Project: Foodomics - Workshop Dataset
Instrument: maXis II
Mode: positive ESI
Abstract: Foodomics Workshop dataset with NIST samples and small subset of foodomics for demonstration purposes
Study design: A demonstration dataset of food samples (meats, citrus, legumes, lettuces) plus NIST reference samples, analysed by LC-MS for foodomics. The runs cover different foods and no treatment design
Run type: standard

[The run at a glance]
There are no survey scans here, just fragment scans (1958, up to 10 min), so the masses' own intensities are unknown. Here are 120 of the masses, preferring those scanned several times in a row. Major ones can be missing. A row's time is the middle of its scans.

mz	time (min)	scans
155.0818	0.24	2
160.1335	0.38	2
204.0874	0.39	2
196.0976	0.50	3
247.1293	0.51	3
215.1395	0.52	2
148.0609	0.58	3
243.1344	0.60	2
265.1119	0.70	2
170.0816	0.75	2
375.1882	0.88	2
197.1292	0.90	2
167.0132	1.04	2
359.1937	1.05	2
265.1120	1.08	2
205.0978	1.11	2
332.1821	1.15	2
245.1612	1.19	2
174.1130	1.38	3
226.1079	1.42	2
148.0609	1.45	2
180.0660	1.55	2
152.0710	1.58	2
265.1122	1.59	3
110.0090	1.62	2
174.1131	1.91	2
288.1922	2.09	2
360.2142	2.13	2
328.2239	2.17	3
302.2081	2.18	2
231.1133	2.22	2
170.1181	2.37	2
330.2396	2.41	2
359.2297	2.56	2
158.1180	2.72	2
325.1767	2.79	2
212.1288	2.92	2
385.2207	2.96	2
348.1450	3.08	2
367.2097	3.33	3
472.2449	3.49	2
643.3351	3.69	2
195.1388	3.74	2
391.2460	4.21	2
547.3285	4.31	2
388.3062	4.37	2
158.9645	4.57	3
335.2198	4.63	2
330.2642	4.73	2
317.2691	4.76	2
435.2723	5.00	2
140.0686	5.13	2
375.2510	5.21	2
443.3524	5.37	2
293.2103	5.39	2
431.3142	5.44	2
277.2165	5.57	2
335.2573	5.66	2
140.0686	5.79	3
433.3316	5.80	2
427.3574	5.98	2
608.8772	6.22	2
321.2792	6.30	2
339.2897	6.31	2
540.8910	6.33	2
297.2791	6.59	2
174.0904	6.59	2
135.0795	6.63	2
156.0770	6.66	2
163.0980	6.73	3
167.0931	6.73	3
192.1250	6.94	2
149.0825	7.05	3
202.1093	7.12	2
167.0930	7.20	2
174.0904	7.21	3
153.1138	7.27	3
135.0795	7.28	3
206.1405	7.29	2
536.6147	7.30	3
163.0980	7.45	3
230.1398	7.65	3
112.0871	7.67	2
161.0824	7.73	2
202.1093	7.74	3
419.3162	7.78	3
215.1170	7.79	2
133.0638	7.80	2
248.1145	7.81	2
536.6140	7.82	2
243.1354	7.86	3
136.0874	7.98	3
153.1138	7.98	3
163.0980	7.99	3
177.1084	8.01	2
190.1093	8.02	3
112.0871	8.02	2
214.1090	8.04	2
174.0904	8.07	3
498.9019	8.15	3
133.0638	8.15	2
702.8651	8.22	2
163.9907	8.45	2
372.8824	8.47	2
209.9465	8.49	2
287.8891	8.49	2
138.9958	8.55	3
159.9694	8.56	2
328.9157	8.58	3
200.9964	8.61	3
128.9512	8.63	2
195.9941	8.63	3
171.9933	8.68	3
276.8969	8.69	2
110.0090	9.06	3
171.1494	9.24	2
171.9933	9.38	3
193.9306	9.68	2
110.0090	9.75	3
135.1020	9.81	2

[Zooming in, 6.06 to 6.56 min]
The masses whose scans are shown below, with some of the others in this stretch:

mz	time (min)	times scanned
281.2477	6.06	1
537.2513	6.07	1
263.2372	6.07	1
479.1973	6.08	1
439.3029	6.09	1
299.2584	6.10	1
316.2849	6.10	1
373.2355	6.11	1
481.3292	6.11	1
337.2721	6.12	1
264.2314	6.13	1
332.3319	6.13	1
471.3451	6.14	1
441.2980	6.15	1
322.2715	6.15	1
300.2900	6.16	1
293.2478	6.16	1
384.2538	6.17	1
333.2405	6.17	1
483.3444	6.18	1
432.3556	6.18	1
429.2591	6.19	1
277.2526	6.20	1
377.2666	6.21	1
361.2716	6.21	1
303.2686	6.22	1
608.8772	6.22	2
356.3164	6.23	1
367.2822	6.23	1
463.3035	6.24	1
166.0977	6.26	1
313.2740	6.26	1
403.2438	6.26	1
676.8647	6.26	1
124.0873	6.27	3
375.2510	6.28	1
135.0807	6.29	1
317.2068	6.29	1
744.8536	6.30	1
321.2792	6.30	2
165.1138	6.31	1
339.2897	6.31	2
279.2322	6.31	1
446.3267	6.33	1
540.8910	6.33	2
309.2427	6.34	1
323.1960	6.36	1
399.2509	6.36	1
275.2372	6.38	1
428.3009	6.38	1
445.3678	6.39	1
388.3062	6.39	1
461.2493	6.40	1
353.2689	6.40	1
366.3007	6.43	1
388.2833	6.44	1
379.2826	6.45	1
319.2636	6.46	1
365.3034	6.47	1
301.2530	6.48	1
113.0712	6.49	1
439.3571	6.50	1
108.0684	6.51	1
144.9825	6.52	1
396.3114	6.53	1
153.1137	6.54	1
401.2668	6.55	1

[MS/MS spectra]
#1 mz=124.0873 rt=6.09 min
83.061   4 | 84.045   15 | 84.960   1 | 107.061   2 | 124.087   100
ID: Ion formula probably C6H10N3+.

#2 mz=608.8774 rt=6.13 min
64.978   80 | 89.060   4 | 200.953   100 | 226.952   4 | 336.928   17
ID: Likely inorganic or metal-containing ion. Estimated probability 0.80.

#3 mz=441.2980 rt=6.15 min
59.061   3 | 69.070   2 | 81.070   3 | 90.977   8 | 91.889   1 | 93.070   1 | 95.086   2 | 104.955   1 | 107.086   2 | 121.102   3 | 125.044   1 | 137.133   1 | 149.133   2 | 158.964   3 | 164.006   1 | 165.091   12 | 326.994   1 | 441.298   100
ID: Fragments with one fitting formula: 149.133 C11H17+, 137.133 C10H17+, 121.102 C9H13+, 107.086 C8H11+, 95.086 C7H11+, 93.070 C7H9+, 81.070 C6H9+, 69.070 C5H9+, 59.061 C2H7N2+.

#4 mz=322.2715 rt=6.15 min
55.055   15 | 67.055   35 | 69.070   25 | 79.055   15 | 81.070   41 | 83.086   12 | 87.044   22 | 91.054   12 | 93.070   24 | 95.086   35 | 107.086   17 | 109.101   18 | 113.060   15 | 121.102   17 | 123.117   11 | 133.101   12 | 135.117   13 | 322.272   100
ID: Likely Palmitoylethanolamide, CCCCCCCCCCCCCCCC(=O)NCCO or a close isomer (C18H37NO2, [M+Na]+). Another ion of the same compound would help confirm this. Estimated probability 0.80.
Annotated peaks: 322.272 C18H37NNaO2+ (precursor); 135.117 C10H15+; 133.101 C10H13+; 123.117 C9H15+; 121.102 C9H13+; 113.060 C6H9O2+; 109.101 C8H13+; 107.086 C8H11+; 95.086 C7H11+; 93.070 C7H9+; 91.054 C7H7+; 87.044 C4H7O2+; 83.086 C6H11+; 81.070 C6H9+; 79.055 C6H7+; 69.070 C5H9+; 67.055 C5H7+; 55.055 C4H7+

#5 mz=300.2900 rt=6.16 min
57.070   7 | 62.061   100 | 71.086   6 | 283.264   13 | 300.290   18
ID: Appears at about the same time as scan 4, and the two masses fit one molecule, C18H37NO2, as [M+Na]+ there and [M+H]+ here. [M+H]+ of Palmitoylethanolamide (C18H37NO2); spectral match. C(CCCCCCCCCCCCC)CC(=O)NCCO Lipid shorthand: NAE 16:0. Chain, branch and double-bond positions are not determined.
Annotated peaks: 300.290 C18H38NO2+ (precursor); 283.264 C18H35O2+ loss of NH3; 71.086 C5H11+; 62.061 C2H8NO+; 57.070 C4H9+

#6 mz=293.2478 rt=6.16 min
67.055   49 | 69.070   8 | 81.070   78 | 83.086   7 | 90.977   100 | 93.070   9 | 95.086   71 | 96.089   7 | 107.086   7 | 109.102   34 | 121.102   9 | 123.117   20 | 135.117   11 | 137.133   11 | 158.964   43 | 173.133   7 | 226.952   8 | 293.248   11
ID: Composition C19H33O2+; not identified further. Estimated probability 1.00.
Annotated peaks: 293.248 C19H33O2+ (precursor); 137.133 C10H17+; 135.117 C10H15+; 123.117 C9H15+; 121.102 C9H13+; 109.102 C8H13+; 107.086 C8H11+; 95.086 C7H11+; 93.070 C7H9+; 83.086 C6H11+; 81.070 C6H9+; 69.070 C5H9+; 67.055 C5H7+

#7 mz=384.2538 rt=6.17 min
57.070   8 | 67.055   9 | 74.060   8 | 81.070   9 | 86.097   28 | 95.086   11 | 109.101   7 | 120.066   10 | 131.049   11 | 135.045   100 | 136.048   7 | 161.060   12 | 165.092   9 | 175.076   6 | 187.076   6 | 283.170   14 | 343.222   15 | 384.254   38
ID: Level 3: C24H33NO3 | [M+H]+ | guineensine or isomer | C(=O)(C=CC=CCCCCCCC=Cc1ccc2c(c1)OCO2)NCC(C)C Chain, branch and double-bond positions are not determined.
Annotated peaks: 384.254 C24H34NO3+ (precursor); 283.170 C19H23O2+; 187.076 C12H11O2+; 175.076 C11H11O2+; 161.060 C10H9O2+; 135.045 C8H7O2+; 131.049 C9H7O+; 109.101 C8H13+; 95.086 C7H11+; 86.097 C5H12N+; 81.070 C6H9+; 67.055 C5H7+; 57.070 C4H9+

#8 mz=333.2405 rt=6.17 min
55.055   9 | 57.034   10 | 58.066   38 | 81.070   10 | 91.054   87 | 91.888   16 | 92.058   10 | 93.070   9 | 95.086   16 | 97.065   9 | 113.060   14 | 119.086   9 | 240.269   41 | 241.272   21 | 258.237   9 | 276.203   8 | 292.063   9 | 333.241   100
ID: Fragments with one fitting formula: 119.086 C9H11+, 113.060 C6H9O2+, 97.065 C6H9O+, 95.086 C7H11+, 93.070 C7H9+, 91.054 C7H7+, 81.070 C6H9+, 58.066 C3H8N+, 57.034 C3H5O+, 55.055 C4H7+. Often a marker: 91.054 (benzyl or tropylium); isomers are possible.

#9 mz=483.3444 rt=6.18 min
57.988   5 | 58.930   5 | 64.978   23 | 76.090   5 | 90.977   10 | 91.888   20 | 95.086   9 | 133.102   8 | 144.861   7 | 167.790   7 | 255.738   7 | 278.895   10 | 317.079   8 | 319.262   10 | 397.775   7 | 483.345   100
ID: Fragments with one fitting formula: 133.102 C10H13+, 95.086 C7H11+.

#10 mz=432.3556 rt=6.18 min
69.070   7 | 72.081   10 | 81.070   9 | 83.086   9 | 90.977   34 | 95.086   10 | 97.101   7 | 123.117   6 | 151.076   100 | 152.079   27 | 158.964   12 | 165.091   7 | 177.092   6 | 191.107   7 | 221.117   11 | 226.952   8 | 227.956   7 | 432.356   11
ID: Fragments with one fitting formula: 123.117 C9H15+, 97.101 C7H13+, 95.086 C7H11+, 83.086 C6H11+, 81.070 C6H9+, 72.081 C4H10N+, 69.070 C5H9+.

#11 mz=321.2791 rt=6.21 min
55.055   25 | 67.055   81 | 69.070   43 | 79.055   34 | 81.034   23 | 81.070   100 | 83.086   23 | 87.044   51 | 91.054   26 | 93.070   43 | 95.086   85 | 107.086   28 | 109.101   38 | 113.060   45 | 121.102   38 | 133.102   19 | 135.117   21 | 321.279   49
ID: Composition C21H37O2+; not identified further. Estimated probability 1.00.
Annotated peaks: 321.279 C21H37O2+ (precursor); 135.117 C10H15+; 133.102 C10H13+; 121.102 C9H13+; 113.060 C6H9O2+; 109.101 C8H13+; 107.086 C8H11+; 95.086 C7H11+; 93.070 C7H9+; 91.054 C7H7+; 87.044 C4H7O2+; 83.086 C6H11+; 81.070 C6H9+; 81.034 C5H5O+; 79.055 C6H7+; 69.070 C5H9+; 67.055 C5H7+; 55.055 C4H7+

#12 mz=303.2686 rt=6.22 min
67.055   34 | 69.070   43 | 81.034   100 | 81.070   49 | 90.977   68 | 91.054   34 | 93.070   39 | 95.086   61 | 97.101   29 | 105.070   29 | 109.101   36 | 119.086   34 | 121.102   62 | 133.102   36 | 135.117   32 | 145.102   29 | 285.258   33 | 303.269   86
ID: Composition C21H35O+; not identified further. Estimated probability 1.00.
Possible structures for C21H34O [M+H]+ (probability): 2-[(8Z,11Z)-heptadeca-8,11-dienyl]furan, CCCCCC=CCC=CCCCCCCCc1ccco1 0.11; something else 0.89
Annotated peaks: 303.269 C21H35O+ (precursor); 285.258 C21H33+ loss of H2O; 145.102 C11H13+; 135.117 C10H15+; 133.102 C10H13+; 121.102 C9H13+; 119.086 C9H11+; 109.101 C8H13+; 105.070 C8H9+; 97.101 C7H13+; 95.086 C7H11+; 93.070 C7H9+; 91.054 C7H7+; 81.070 C6H9+; 81.034 C5H5O+; 69.070 C5H9+; 67.055 C5H7+

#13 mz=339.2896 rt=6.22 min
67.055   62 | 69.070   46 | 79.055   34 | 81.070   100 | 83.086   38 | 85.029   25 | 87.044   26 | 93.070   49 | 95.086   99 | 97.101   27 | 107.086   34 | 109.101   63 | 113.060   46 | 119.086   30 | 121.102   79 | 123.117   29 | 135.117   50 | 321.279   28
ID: Composition C21H39O3+; not identified further. Estimated probability 1.00.
Annotated peaks: 321.279 C21H37O2+ loss of H2O; 135.117 C10H15+; 123.117 C9H15+; 121.102 C9H13+; 119.086 C9H11+; 113.060 C6H9O2+; 109.101 C8H13+; 107.086 C8H11+; 97.101 C7H13+; 95.086 C7H11+; 93.070 C7H9+; 87.044 C4H7O2+; 85.029 C4H5O2+; 83.086 C6H11+; 81.070 C6H9+; 79.055 C6H7+; 69.070 C5H9+; 67.055 C5H7+

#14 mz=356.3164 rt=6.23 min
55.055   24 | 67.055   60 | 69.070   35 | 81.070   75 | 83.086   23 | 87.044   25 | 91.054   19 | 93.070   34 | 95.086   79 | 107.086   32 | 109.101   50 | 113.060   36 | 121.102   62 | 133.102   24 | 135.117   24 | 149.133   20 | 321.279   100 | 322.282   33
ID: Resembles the [M+NH4]+ spectrum of MG 18:2 (m/z 372.3108); the precursor differs by -O. (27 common, 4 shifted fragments) Formula C21H38O3, [M+NH4]+. The formula is firmer than the structure.
Annotated peaks: 321.279 C21H37O2+ loss of H2O + NH3; 149.133 C11H17+; 135.117 C10H15+; 133.102 C10H13+; 121.102 C9H13+; 109.101 C8H13+; 107.086 C8H11+; 95.086 C7H11+; 93.070 C7H9+; 91.054 C7H7+; 83.086 C6H11+; 81.070 C6H9+; 69.070 C5H9+; 67.055 C5H7+

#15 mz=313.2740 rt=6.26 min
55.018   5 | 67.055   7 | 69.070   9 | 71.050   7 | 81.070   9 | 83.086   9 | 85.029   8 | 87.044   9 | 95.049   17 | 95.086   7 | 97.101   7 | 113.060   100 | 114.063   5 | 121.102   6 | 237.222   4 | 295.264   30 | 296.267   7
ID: Composition C19H37O3+; not identified further. Estimated probability 0.99.
Annotated peaks: 295.264 C19H35O2+ loss of H2O; 237.222 C16H29O+ loss of C3H8O2; 121.102 C9H13+; 113.060 C6H9O2+; 97.101 C7H13+; 95.086 C7H11+; 95.049 C6H7O+; 87.044 C4H7O2+; 85.029 C4H5O2+; 83.086 C6H11+; 81.070 C6H9+; 71.050 C4H7O+; 69.070 C5H9+; 67.055 C5H7+; 55.018 C3H3O+

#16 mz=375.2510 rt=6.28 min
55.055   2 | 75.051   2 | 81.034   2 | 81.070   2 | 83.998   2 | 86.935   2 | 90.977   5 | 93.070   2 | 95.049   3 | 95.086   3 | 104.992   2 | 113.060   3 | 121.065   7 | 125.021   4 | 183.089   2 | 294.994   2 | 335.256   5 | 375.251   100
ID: Ion formula probably C21H36NaO4+. A better scan would help confirm this. Estimated probability 0.74.
Annotated peaks: 375.251 C21H36NaO4+ (precursor); 125.021 C4H6NaO3+; 121.065 C8H9O+; 113.060 C6H9O2+; 95.086 C7H11+; 95.049 C6H7O+; 93.070 C7H9+; 81.070 C6H9+; 81.034 C5H5O+; 55.055 C4H7+

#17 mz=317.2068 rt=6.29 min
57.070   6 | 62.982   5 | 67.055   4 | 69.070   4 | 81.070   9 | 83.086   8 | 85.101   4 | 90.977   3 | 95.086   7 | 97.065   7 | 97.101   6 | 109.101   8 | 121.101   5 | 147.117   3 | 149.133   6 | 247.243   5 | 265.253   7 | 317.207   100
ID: Fragments with one fitting formula: 149.133 C11H17+, 147.117 C11H15+, 121.101 C9H13+, 109.101 C8H13+, 97.101 C7H13+, 97.065 C6H9O+, 95.086 C7H11+, 85.101 C6H13+, 83.086 C6H11+, 81.070 C6H9+, 69.070 C5H9+, 67.055 C5H7+, 57.070 C4H9+. Tentative formulas, best first: C15H29N2O5+, score 0.09.

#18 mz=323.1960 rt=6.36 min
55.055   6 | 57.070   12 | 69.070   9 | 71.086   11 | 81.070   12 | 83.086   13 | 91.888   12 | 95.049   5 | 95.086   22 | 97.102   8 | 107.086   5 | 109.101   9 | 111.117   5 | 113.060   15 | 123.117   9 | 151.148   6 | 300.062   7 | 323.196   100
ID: Fragments with one fitting formula: 151.148 C11H19+, 123.117 C9H15+, 113.060 C6H9O2+, 111.117 C8H15+, 109.101 C8H13+, 107.086 C8H11+, 97.102 C7H13+, 95.086 C7H11+, 95.049 C6H7O+, 83.086 C6H11+, 81.070 C6H9+, 71.086 C5H11+, 69.070 C5H9+, 57.070 C4H9+, 55.055 C4H7+. Tentative formulas, best first: C17H27N2O4+, score 0.11.

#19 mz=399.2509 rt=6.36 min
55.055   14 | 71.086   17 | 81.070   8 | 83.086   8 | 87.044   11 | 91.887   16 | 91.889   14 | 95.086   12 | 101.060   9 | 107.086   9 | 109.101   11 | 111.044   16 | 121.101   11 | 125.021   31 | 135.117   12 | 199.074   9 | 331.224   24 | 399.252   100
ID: Fragments with one fitting formula: 135.117 C10H15+, 121.101 C9H13+, 111.044 C6H7O2+, 109.101 C8H13+, 107.086 C8H11+, 101.060 C5H9O2+, 95.086 C7H11+, 87.044 C4H7O2+, 83.086 C6H11+, 81.070 C6H9+, 71.086 C5H11+, 55.055 C4H7+.

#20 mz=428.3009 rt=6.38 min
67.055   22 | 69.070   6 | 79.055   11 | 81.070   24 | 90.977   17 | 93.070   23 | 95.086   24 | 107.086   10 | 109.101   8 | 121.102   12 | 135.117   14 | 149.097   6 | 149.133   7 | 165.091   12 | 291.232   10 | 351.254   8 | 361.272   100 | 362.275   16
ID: C23H42NO6+; most likely C23H38O6 as [M+NH4]+. No structure assigned. Estimated probability 0.96.
Annotated peaks: 351.254 C21H35O4+ loss of C2H7NO2; 291.232 C19H31O2+; 165.091 C10H13O2+; 149.133 C11H17+; 149.097 C10H13O+; 135.117 C10H15+; 121.102 C9H13+; 109.101 C8H13+; 107.086 C8H11+; 95.086 C7H11+; 93.070 C7H9+; 81.070 C6H9+; 79.055 C6H7+; 69.070 C5H9+; 67.055 C5H7+

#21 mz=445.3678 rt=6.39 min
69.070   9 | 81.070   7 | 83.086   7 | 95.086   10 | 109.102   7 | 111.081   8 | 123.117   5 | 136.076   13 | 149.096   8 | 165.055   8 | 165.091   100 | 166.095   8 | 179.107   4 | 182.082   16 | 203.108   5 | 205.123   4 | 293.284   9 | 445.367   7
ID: C29H49O3+; most likely C29H48O3 as [M+H]+. No structure assigned. Estimated probability 0.75.
Possible structures for C29H48O3 [M+H]+ (probability): Cc1c(C)c2c(c(C)c1O)CC(=O)C(C)(CCCC(C)CCCC(C)CCCC(C)C)O2 0.06; Cc1c(C)c2c(c(C)c1O)CCC(C)(CCCC(C)CCCC(C)CCCC(C)C=O)O2 (in silico) 0.03; Cc1c(C)c2c(c(C)c1O)CCC(C)(C(=O)CCC(C)CCCC(C)CCCC(C)C)O2 (in silico) 0.03; something else 0.88
Annotated peaks: 445.367 C29H49O3+ (precursor); 293.284 C20H37O+; 205.123 C13H17O2+; 203.108 C13H15O2+; 179.107 C11H15O2+; 165.091 C10H13O2+; 165.055 C9H9O3+; 149.096 C10H13O+; 123.117 C9H15+; 111.081 C7H11O+; 109.102 C8H13+; 95.086 C7H11+; 83.086 C6H11+; 81.070 C6H9+; 69.070 C5H9+

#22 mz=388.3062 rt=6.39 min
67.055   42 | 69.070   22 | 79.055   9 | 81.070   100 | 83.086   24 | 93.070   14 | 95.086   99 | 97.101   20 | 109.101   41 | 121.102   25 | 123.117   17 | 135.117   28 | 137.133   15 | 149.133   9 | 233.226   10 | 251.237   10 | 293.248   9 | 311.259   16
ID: [M+NH4]+ of C21H38O5; a weak lead is 1,4r-diacetoxy-2r-hydroxy-n-heptadeca-16-ene, C=CCCCCCCCCCCCC(CC(O)COC(C)=O)OC(C)=O or something close to it. Estimated probability 0.51.
Possible structures for C21H38O5 [M+NH4]+ (probability): 1,4r-diacetoxy-2r-hydroxy-n-heptadeca-16-ene, C=CCCCCCCCCCCCC(CC(O)COC(C)=O)OC(C)=O 0.23; 1,2r-diacetoxy-4r-hydroxy-n-heptadeca-16-ene, C=CCCCCCCCCCCCC(O)CC(COC(C)=O)OC(C)=O 0.10; [(2R,4R)-2-acetyloxy-1-hydroxyheptadec-16-en-4-yl] acetate, C=CCCCCCCCCCCCC(CC(CO)OC(C)=O)OC(C)=O 0.06; something else 0.61
Annotated peaks: 311.259 C19H35O3+ loss of C2H7NO2; 293.248 C19H33O2+; 251.237 C17H31O+; 149.133 C11H17+; 137.133 C10H17+; 135.117 C10H15+; 123.117 C9H15+; 121.102 C9H13+; 109.101 C8H13+; 97.101 C7H13+; 95.086 C7H11+; 93.070 C7H9+; 83.086 C6H11+; 81.070 C6H9+; 79.055 C6H7+; 69.070 C5H9+; 67.055 C5H7+

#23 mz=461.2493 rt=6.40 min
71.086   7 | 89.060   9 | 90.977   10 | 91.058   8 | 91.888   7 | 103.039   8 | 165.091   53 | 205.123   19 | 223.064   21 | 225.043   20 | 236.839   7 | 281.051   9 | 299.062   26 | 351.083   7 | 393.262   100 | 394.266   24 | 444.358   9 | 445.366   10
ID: Fragments with one fitting formula: 103.039 C4H7O3+, 89.060 C4H9O2+, 71.086 C5H11+.

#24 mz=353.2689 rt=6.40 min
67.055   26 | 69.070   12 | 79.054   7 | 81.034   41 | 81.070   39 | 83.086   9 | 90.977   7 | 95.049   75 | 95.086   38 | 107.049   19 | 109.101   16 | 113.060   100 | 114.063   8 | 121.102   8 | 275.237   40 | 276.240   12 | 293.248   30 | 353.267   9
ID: Appears at about the same time as scan 22, and the two masses fit one molecule, C21H38O5, as [M+NH4]+ there and [M+H-H2O]+ here. From this scan alone: [M+H]+ of C21H36O4; a weak lead is Persenone C, CCC=CCCCCCCCCCC=CC(=O)CC(O)COC(C)=O or something close to it. Estimated probability 0.54.
Annotated peaks: 353.267 C21H37O4+ (precursor); 293.248 C19H33O2+ loss of C2H4O2; 275.237 C19H31O+ loss of C2H6O3; 121.102 C9H13+; 113.060 C6H9O2+; 109.101 C8H13+; 107.049 C7H7O+; 95.086 C7H11+; 95.049 C6H7O+; 83.086 C6H11+; 81.070 C6H9+; 81.034 C5H5O+; 79.054 C6H7+; 69.070 C5H9+; 67.055 C5H7+

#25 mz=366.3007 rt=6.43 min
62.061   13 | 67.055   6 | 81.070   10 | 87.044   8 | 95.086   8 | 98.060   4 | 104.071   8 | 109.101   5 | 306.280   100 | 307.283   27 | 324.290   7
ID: C22H40NO3+; most likely C22H39NO3 as [M+H]+. No structure assigned. Estimated probability 0.82.
Possible structures for C22H39NO3 [M+H]+ (probability): CCCCCC=CCC=CCCCCCCCC(=O)NCCOC(C)=O (in silico) 0.22; something else 0.78
Annotated peaks: 324.290 C20H38NO2+ loss of C2H2O; 306.280 C20H36NO+ loss of C2H4O2; 109.101 C8H13+; 104.071 C4H10NO2+; 98.060 C5H8NO+; 95.086 C7H11+; 87.044 C4H7O2+; 81.070 C6H9+; 67.055 C5H7+; 62.061 C2H8NO+

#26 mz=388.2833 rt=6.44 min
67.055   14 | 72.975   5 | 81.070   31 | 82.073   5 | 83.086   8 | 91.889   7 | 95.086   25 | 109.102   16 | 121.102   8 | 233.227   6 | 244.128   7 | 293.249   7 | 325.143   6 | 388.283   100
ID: Elutes with scan 25, and together they fit one molecule, C22H39NO3, as [M+H]+ there and [M+Na]+ here. The ion is then C22H39NNaO3+.
Annotated peaks: 388.283 C22H39NNaO3+ (precursor); 293.249 C19H33O2+ loss of C3H6NNaO; 233.227 C17H29+; 121.102 C9H13+; 109.102 C8H13+; 95.086 C7H11+; 83.086 C6H11+; 81.070 C6H9+; 67.055 C5H7+

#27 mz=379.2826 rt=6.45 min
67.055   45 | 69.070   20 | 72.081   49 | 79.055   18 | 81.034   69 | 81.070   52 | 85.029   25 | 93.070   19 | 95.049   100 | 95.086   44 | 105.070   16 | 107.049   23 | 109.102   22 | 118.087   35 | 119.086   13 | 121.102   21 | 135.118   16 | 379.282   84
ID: Fragments with one fitting formula: 135.118 C10H15+, 121.102 C9H13+, 119.086 C9H11+, 118.087 C5H12NO2+, 109.102 C8H13+, 107.049 C7H7O+, 105.070 C8H9+, 95.086 C7H11+, 95.049 C6H7O+, 93.070 C7H9+, 85.029 C4H5O2+, 81.070 C6H9+, 81.034 C5H5O+, 79.055 C6H7+, 72.081 C4H10N+, 69.070 C5H9+, 67.055 C5H7+.

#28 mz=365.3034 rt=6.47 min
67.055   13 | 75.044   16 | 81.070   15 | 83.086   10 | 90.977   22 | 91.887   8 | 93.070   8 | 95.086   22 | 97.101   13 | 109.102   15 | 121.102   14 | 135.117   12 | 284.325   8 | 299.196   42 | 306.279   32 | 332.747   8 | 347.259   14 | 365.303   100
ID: Fragments with one fitting formula: 135.117 C10H15+, 121.102 C9H13+, 109.102 C8H13+, 97.101 C7H13+, 95.086 C7H11+, 93.070 C7H9+, 83.086 C6H11+, 81.070 C6H9+, 75.044 C3H7O2+, 67.055 C5H7+.

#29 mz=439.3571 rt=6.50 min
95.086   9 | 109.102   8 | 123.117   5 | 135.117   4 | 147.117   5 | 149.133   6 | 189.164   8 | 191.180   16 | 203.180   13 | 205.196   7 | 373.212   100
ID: Composition C30H47O2+; not identified further. Much of the strong signal is not assigned to this ion.

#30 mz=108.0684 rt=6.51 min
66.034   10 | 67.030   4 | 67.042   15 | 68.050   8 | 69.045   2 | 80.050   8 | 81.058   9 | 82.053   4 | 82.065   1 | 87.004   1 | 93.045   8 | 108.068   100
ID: Mass differences fit HCN to 81.058. Fragments with one fitting formula: 93.045 C5H5N2+, 80.050 C5H6N+, 69.045 C3H5N2+, 68.050 C4H6N+, 67.030 C3H3N2+, 66.034 C4H4N+.

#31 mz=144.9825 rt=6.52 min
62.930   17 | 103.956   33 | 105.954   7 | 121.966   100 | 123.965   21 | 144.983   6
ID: Likely inorganic or metal-containing ion. Estimated probability 0.80.

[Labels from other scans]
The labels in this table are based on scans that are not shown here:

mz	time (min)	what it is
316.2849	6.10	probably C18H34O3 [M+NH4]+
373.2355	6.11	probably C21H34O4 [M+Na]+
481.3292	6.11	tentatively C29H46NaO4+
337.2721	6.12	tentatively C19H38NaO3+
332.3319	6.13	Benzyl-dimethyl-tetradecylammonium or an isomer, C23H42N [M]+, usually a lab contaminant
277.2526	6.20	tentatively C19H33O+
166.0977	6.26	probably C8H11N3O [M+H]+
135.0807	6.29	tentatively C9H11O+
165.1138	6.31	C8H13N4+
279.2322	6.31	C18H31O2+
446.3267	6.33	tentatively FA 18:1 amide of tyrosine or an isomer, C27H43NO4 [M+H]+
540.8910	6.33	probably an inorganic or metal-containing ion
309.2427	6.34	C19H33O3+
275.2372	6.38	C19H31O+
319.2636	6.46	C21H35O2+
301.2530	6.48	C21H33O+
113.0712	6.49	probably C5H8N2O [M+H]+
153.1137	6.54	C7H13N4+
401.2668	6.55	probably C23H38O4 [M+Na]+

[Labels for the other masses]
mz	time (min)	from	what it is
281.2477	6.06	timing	probably [M+H-H2O]+ of the molecule that gives 316.2849 (C18H34O3)
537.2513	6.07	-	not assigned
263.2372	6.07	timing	probably [M+H-2H2O]+ of the molecule that gives 316.2849 (C18H34O3)
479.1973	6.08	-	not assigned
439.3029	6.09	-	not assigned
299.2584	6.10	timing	probably [M+H]+ of the molecule that gives 316.2849 (C18H34O3)
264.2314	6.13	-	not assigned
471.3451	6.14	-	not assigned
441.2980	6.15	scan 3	not assigned
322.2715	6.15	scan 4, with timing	probably [M+Na]+ of the molecule that gives 300.2900 (putatively Palmitoylethanolamide or an isomer)
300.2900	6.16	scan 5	putatively Palmitoylethanolamide or an isomer, C18H37NO2 [M+H]+
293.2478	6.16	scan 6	C19H33O2+
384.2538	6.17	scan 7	tentatively guineensine or an isomer, C24H33NO3 [M+H]+
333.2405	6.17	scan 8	not assigned
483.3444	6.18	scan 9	not assigned
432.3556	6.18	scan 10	not assigned
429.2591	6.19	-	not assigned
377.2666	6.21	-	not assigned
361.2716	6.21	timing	probably [M+Na]+ of the molecule that gives 356.3164 (C21H38O3)
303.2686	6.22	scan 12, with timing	probably [M+H-2H2O]+ of the molecule that gives 356.3164 (C21H38O3)
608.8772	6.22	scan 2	probably an inorganic or metal-containing ion
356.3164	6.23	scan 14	probably C21H38O3 [M+NH4]+
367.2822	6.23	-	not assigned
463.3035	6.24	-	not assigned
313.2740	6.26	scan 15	C19H37O3+
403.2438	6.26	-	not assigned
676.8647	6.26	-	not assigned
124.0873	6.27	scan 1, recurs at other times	tentatively C6H10N3+ (perhaps background, or a peak's tail)
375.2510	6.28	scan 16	tentatively C21H36NaO4+
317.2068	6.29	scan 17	not assigned
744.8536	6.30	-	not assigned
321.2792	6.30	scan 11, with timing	probably [M+H-H2O]+ of the molecule that gives 356.3164 (C21H38O3)
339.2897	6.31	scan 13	C21H39O3+
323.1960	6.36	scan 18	not assigned
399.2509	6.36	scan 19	not assigned
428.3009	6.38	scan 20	probably C23H38O6 [M+NH4]+
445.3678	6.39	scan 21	probably C29H48O3 [M+H]+
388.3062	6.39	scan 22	tentatively 1,4r-diacetoxy-2r-hydroxy-n-heptadeca-16-ene or an isomer, C21H38O5 [M+NH4]+
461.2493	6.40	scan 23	not assigned
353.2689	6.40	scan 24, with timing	tentatively Persenone C or an isomer, C21H36O4 [M+H]+, though it may just be [M+H-H2O]+ of the molecule that gives 388.3062 (tentatively 1,4r-diacetoxy-2r-hydroxy-n-heptadeca-16-ene or an isomer)
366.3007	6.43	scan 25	probably C22H39NO3 [M+H]+
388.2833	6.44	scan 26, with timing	probably [M+Na]+ of the molecule that gives 366.3007 (C22H39NO3)
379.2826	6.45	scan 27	not assigned
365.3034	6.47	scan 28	not assigned
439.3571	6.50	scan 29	probably C30H47O2+ (the spectrum may be mixed)
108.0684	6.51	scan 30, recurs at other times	not assigned (perhaps background, or a peak's tail)
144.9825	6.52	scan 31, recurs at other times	probably an inorganic or metal-containing ion (perhaps background, or a peak's tail)
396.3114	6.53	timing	probably [M+NH4]+ of the molecule that gives 401.2668 (C23H38O4)

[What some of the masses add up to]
- At 6.10 min, 4 masses probably come from one molecule, C18H34O3: 316.2849 [M+NH4]+, 299.2584 [M+H]+, 281.2477 [M+H-H2O]+ and 263.2372 [M+H-2H2O]+.
- At 6.16 min, 2 masses probably come from one molecule, putatively Palmitoylethanolamide or an isomer (C18H37NO2): 300.2900 [M+H]+ and 322.2715 [M+Na]+.
- At 6.23 min, 4 masses probably come from one molecule, C21H38O3: 356.3164 [M+NH4]+, 361.2716 [M+Na]+, 321.2792 [M+H-H2O]+ and 303.2686 [M+H-2H2O]+.
- At 6.43 min, 2 masses probably come from one molecule, C22H39NO3: 366.3007 [M+H]+ and 388.2833 [M+Na]+.
- At 6.55 min, 2 masses probably come from one molecule, C23H38O4: 401.2668 [M+Na]+ and 396.3114 [M+NH4]+.